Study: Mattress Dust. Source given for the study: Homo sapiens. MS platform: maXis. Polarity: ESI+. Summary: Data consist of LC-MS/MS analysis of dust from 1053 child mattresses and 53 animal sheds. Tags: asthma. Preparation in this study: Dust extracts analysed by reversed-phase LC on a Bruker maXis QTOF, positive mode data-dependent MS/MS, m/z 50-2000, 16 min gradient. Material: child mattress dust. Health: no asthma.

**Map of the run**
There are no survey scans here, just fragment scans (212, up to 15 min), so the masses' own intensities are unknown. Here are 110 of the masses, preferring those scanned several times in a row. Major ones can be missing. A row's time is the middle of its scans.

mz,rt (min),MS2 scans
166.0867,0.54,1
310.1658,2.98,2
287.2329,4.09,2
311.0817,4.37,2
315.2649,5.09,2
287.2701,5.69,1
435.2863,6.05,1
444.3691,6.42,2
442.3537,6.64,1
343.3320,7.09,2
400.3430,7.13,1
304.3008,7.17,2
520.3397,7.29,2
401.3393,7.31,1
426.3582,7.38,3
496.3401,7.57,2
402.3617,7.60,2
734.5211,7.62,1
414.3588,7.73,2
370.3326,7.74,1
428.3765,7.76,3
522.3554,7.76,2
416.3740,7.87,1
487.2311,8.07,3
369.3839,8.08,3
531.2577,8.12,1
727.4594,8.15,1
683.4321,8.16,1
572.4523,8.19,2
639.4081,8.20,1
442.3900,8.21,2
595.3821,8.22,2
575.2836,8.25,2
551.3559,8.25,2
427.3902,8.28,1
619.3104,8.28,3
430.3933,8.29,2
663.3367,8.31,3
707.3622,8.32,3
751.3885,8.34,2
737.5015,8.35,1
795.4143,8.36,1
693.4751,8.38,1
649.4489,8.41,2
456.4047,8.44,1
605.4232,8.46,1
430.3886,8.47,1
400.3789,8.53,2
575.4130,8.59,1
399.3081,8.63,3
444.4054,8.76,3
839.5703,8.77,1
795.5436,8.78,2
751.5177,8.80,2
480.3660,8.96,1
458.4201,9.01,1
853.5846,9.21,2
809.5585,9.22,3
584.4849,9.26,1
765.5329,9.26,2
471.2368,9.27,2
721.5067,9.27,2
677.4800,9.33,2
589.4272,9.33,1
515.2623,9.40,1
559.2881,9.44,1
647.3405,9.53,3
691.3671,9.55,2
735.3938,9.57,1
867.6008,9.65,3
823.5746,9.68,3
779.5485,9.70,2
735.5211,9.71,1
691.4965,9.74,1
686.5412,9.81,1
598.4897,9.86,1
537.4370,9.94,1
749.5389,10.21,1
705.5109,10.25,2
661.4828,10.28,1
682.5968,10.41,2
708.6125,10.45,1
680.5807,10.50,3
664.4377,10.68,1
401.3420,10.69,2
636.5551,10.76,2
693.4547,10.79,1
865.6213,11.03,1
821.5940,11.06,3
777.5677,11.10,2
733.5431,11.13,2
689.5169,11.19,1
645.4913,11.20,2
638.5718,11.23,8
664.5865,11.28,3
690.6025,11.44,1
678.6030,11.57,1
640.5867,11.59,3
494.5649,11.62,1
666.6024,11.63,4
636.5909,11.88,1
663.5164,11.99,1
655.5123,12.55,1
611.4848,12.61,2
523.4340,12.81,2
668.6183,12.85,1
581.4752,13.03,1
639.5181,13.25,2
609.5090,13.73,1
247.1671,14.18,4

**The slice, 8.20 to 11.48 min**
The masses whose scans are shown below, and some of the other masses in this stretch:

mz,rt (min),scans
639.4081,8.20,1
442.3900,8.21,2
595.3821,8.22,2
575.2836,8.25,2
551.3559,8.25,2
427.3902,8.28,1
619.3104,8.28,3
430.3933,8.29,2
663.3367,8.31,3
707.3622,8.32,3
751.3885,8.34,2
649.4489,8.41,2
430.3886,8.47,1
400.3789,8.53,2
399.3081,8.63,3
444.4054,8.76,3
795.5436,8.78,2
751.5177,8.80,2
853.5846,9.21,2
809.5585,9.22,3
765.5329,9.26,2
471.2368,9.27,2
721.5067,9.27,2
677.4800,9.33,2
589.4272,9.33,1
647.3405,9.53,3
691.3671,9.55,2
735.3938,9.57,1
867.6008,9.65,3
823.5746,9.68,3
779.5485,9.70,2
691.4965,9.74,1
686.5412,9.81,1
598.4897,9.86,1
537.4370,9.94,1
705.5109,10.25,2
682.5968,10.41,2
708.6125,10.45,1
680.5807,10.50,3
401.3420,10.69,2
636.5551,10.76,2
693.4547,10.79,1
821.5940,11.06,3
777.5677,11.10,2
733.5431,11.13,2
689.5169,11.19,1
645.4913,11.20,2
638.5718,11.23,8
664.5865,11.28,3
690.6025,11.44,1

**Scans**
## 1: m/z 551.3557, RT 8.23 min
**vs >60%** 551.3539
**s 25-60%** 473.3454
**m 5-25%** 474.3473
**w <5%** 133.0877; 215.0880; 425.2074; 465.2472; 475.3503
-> Best ion formula, uncertain: C29H52NaO8+.

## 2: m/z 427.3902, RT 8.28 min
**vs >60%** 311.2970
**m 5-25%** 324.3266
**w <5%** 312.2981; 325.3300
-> Tentatively carboxymethyl-dimethyl-[3-(octadecanoylamino)propyl]azanium, CCCCCCCCCCCCCCCCCC(=O)NCCC[N+](C)(C)CC(=O)[O-] or a related isomer (C25H50N2O3, [M+H]+).
Peak assignments:
  311.2970 C20H39O2+
  324.3266 C21H42NO+

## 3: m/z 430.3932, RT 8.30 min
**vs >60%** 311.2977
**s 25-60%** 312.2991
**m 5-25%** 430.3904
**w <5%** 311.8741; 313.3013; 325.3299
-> Tentatively bis(2-hydroxyethyl)-methyl-(2-octadecanoyloxyethyl)azanium, CCCCCCCCCCCCCCCCCC(=O)OCC[N+](C)(CCO)CCO or a related isomer (C25H52NO4, [M]+).
Peak assignments:
  311.2977 C20H39O2+
  430.3904 precursor

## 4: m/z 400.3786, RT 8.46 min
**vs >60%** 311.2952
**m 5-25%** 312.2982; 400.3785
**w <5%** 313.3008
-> Tentatively 2-hydroxyethyl-dimethyl-(2-octadecanoyloxyethyl)azanium, CCCCCCCCCCCCCCCCCC(=O)OCC[N+](C)(C)CCO or a related isomer (C24H50NO3, [M]+).
Peak assignments:
  311.2952 C20H39O2+ loss of C4H11NO
  400.3785 precursor

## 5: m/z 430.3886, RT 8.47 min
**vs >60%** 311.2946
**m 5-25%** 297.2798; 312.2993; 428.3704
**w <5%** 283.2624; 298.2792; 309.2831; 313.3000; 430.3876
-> Tentatively bis(2-hydroxyethyl)-methyl-(2-octadecanoyloxyethyl)azanium, CCCCCCCCCCCCCCCCCC(=O)OCC[N+](C)(CCO)CCO or a related isomer (C25H52NO4, [M]+).
Peak assignments:
  297.2798 C19H37O2+
  311.2946 C20H39O2+
  430.3876 precursor

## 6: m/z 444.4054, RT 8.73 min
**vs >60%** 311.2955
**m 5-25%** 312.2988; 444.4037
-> Best ion formula, uncertain: C26H54NO4+.
Candidates for C26H54NO4 [M]+, with the chance of each:
  CCCCCCCCCCCCCCCCCC(=O)OCC[N+](C)(C)CCOCCO (in silico), p=0.11
  something else, p=0.89
Peak assignments:
  311.2955 C20H39O2+
  444.4037 precursor

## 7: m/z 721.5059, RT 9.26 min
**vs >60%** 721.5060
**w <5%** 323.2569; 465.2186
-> Likely formula C36H74O12 ([M+Na]+, ion C36H74NaO12+). This ion alone may not settle the call.

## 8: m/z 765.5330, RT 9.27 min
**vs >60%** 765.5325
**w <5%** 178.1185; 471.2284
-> Best ion formula, uncertain: C38H78NaO13+. This ion alone may not settle the call.

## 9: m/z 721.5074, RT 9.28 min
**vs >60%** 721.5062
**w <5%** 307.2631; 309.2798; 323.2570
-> Likely formula C36H74O12 ([M+Na]+, ion C36H74NaO12+). This ion alone may not settle the call.

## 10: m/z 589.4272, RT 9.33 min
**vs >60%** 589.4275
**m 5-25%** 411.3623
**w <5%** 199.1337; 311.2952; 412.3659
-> Best ion formula, uncertain: C32H61O9+. This scan alone may not settle the call.
Candidates for C32H60O9 [M+H]+, with the chance of each:
  C=C(C)C(=O)OCCOCCOCCOCCOCCOCCOC(=O)CCCCCCCCCCCCCCC, p=0.15
  something else, p=0.85
Peak assignments:
  199.1337 C11H19O3+
  311.2952 C20H39O2+
  411.3623 C29H47O+
  589.4275 precursor

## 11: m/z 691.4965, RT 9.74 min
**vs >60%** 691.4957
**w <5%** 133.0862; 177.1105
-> Likely formula C35H72O11 ([M+Na]+, ion C35H72NaO11+). This ion alone may not settle the call.
Peak assignments:
  133.0862 C6H13O3+
  177.1105 C8H17O4+
  691.4957 precursor

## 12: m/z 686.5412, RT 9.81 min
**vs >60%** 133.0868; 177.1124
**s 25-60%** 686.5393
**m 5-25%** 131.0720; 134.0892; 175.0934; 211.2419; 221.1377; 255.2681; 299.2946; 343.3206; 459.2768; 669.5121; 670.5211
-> Appears at about the same time as scan 11, and together they fit one molecule, C35H72O11, as [M+Na]+ there and [M+NH4]+ here. The ion is then C35H76NO11+.
Candidates for C35H72O11 [M+NH4]+, with the chance of each:
  CCCCCCCCCCCCCCCOCCOCCOCCOCCOCCOCCOCCOCCOCCOCCO, p=0.52
  something else, p=0.48
Peak assignments:
  131.0720 C6H11O3+
  133.0868 C6H13O3+
  177.1124 C8H17O4+
  211.2419 C15H31+
  221.1377 C10H21O5+
  255.2681 C17H35O+
  299.2946 C19H39O2+
  343.3206 C21H43O3+
  459.2768 C20H43O11+
  669.5121 C35H73O11+ loss of NH3
  686.5393 precursor

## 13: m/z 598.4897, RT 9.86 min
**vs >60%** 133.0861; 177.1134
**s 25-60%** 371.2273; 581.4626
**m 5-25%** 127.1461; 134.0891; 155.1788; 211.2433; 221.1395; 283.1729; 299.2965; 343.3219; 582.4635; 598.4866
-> Tentatively CCCCCCCCCCCCCCCOCCOCCOCCOCCOCCOCCOCCOCCO or a related isomer (C31H64O9, [M+NH4]+).
Candidates for C31H64O9 [M+NH4]+, with the chance of each:
  CCCCCCCCCCCCCCCOCCOCCOCCOCCOCCOCCOCCOCCO, p=0.41
  something else, p=0.59
Peak assignments:
  127.1461 C9H19+
  155.1788 C11H23+
  211.2433 C15H31+
  283.1729 C12H27O7+
  299.2965 C19H39O2+
  371.2273 C16H35O9+
  581.4626 C31H65O9+ loss of NH3
  598.4866 precursor

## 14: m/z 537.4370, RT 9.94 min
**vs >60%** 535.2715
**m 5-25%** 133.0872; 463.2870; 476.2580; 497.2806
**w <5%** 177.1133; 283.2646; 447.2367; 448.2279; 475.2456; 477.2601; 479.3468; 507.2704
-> Best ion formula, uncertain: C29H61O8+. This scan alone may not settle the call. Some main peaks are unassigned, so the spectrum may be mixed.

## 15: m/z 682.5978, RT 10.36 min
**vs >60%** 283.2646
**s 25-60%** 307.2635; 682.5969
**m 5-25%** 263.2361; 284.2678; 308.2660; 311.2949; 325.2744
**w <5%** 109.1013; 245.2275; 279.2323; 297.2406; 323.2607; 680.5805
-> Best ion formula, uncertain: C41H80NO6+.
Peak assignments:
  263.2361 C18H31O+
  283.2646 C18H35O2+
  307.2635 C20H35O2+
  311.2949 C20H39O2+
  325.2744 C20H37O3+
  682.5969 precursor

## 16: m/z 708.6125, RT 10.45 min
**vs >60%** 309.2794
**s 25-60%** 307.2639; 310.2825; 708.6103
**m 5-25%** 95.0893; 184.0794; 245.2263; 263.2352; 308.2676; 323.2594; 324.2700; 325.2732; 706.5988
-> Best ion formula, uncertain: C43H82NO6+.
Peak assignments:
  184.0794 C5H14NO6+
  245.2263 C18H29+
  263.2352 C18H31O+
  307.2639 C20H35O2+
  309.2794 C20H37O2+
  323.2594 C20H35O3+
  324.2700 C23H34N+
  325.2732 C20H37O3+
  708.6103 precursor

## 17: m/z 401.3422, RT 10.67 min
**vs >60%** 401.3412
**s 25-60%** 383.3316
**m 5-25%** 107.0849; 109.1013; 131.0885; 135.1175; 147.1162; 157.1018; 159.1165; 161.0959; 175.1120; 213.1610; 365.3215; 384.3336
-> Likely formula C27H44O2 ([M+H]+, ion C27H45O2+). This scan alone may not settle the call.
Candidates for C27H44O2 [M+H]+, with the chance of each:
  7-Oxocholesterol, CC(C)CCCC(C)C1CCC2C3C(=O)C=C4CC(O)CCC4(C)C3CCC12C, p=0.38
  Cholesta-5,7-diene-1,3-diol, CC(C)CCCC(C)C1CCC2C3=CC=C4CC(O)CC(O)C4(C)C3CCC21C, p=0.10
  CC(C)CCCC(C)C1CCC2C3C(C=O)=C4CC(O)CCC4(C)C3CCC12C, p=0.05
  alfacalcidol, C=C1C(=CC=C2CCCC3(C)C2CCC3C(C)CCCC(C)C)CC(O)CC1O, p=0.04
  something else, p=0.43
Peak assignments:
  107.0849 C8H11+
  109.1013 C8H13+
  135.1175 C10H15+
  147.1162 C11H15+
  157.1018 C12H13+
  159.1165 C12H15+
  161.0959 C11H13O+
  175.1120 C12H15O+
  365.3215 C27H41+ loss of 2 H2O
  383.3316 C27H43O+ loss of H2O
  401.3412 precursor

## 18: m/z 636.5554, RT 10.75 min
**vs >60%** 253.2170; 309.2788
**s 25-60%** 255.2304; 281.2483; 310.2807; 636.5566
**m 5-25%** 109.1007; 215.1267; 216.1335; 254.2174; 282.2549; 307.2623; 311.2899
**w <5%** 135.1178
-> Best ion formula, uncertain: C39H74NO5+.
Peak assignments:
  109.1007 C8H13+
  135.1178 C10H15+
  215.1267 C11H19O4+
  253.2170 C16H29O2+
  255.2304 C16H31O2+
  281.2483 C18H33O2+
  307.2623 C20H35O2+
  309.2788 C20H37O2+
  636.5566 precursor

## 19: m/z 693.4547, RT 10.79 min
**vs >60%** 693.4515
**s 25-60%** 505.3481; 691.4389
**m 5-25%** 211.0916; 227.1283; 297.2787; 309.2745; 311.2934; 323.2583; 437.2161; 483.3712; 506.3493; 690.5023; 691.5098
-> Best ion formula, uncertain: C37H66NaO10+.
Peak assignments:
  211.0916 C9H16NaO4+
  227.1283 C12H19O4+
  297.2787 C19H37O2+
  309.2745 C18H38NaO2+
  311.2934 C20H39O2+
  437.2161 C21H34NaO8+
  483.3712 C28H51O6+
  693.4515 precursor

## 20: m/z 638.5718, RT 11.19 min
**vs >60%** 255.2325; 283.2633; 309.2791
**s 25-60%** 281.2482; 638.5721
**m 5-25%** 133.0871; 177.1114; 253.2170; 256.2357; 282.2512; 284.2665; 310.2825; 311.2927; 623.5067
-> Likely formula C39H76NO5 ([M]+, ion C39H76NO5+).
Candidates for C39H76NO5 [M]+, with the chance of each:
  CCCCCCCCC=CCCCCCCCC(=O)OCC[N+](C)(CCO)CCOC(=O)CCCCCCCCCCCCC (in silico), p=0.15
  something else, p=0.85
Peak assignments:
  253.2170 C16H29O2+
  255.2325 C16H31O2+
  281.2482 C18H33O2+
  283.2633 C18H35O2+
  309.2791 C20H37O2+
  311.2927 C20H39O2+
  638.5721 precursor

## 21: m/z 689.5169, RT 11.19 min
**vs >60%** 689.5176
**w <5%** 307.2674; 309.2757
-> Tentatively CCCCCCC=CCCCCCCCC(=O)OC(COC(=O)CCCCCCCCCCCCCCC)COP(=O)(O)OCCC or a related isomer (C38H73O8P, [M+H]+). This scan alone may not settle the call.
Peak assignments:
  309.2757 C20H37O2+
  689.5176 precursor

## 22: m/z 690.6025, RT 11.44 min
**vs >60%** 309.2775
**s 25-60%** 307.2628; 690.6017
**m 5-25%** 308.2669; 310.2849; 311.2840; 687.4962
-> Likely formula C43H80NO5 ([M]+, ion C43H80NO5+).
Candidates for C43H80NO5 [M]+, with the chance of each:
  CCCCCC=CCC=CCCCCCCCC(=O)OCC[N+](C)(CCO)CCOC(=O)CCCCCCCC=CCCCCCCCC, p=0.34
  something else, p=0.66
Peak assignments:
  307.2628 C20H35O2+
  309.2775 C20H37O2+
  690.6017 precursor

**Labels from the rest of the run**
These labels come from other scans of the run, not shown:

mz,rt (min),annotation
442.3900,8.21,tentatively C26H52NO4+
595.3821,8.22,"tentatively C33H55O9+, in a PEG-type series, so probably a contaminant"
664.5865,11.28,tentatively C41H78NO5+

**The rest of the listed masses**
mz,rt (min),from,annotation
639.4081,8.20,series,"probably a PEG-type polymer or detergent, one of a series with steps of C2H4O"
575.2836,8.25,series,"probably a PEG-type polymer or detergent, one of a series with steps of C2H4O"
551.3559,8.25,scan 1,"tentatively C29H52NaO8+, in a PEG-type series, so probably a contaminant"
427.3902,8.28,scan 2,"tentatively carboxymethyl-dimethyl-[3-(octadecanoylamino)propyl]azanium or an isomer, C25H50N2O3 [M+H]+, usually a lab contaminant"
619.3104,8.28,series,"probably a PEG-type polymer or detergent, one of a series with steps of C2H4O"
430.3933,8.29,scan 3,"tentatively bis(2-hydroxyethyl)-methyl-(2-octadecanoyloxyethyl)azanium or an isomer, C25H52NO4 [M]+, usually a lab contaminant"
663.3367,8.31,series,"probably a PEG-type polymer or detergent, one of a series with steps of C2H4O"
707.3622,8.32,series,"probably a PEG-type polymer or detergent, one of a series with steps of C2H4O"
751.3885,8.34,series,"probably a PEG-type polymer or detergent, one of a series with steps of C2H4O"
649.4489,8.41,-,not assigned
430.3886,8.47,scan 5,"tentatively bis(2-hydroxyethyl)-methyl-(2-octadecanoyloxyethyl)azanium or an isomer, C25H52NO4 [M]+, usually a lab contaminant"
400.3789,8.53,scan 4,"tentatively 2-hydroxyethyl-dimethyl-(2-octadecanoyloxyethyl)azanium or an isomer, C24H50NO3 [M]+, usually a lab contaminant"
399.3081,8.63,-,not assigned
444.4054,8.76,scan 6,tentatively C26H54NO4+
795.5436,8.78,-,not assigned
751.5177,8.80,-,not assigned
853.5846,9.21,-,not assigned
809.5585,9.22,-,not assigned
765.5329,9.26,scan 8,tentatively C38H78NaO13+
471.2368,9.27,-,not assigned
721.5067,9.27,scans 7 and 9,probably C36H74O12 [M+Na]+
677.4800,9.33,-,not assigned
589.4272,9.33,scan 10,tentatively C32H61O9+
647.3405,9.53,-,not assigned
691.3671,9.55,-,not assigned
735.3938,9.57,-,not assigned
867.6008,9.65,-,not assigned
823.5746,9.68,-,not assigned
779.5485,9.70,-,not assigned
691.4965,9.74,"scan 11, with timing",probably [M+Na]+ of the molecule that gives 686.5412 (C35H72O11)
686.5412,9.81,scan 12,probably C35H72O11 [M+NH4]+
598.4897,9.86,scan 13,"tentatively CCCCCCCCCCCCCCCOCCOCCOCCOCCOCCOCCOCCOCCO or an isomer, C31H64O9 [M+NH4]+, usually a lab contaminant"
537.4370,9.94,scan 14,tentatively C29H61O8+ (the spectrum may be mixed)
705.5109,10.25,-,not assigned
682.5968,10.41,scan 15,tentatively C41H80NO6+
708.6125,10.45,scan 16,tentatively C43H82NO6+
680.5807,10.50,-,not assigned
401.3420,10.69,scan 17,probably C27H44O2 [M+H]+
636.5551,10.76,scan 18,tentatively C39H74NO5+
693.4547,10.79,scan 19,tentatively C37H66NaO10+
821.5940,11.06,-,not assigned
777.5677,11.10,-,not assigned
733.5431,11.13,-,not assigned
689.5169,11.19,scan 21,"tentatively CCCCCCC=CCCCCCCCC(=O)OC(COC(=O)CCCCCCCCCCCCCCC)COP(=O)(O)OCCC or an isomer, C38H73O8P [M+H]+"
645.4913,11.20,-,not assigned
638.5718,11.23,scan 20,probably C39H76NO5 [M]+
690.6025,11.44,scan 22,probably C43H80NO5 [M]+

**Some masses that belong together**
- At 9.81 min, 2 masses probably come from one molecule, C35H72O11: 686.5412 [M+NH4]+ and 691.4965 [M+Na]+.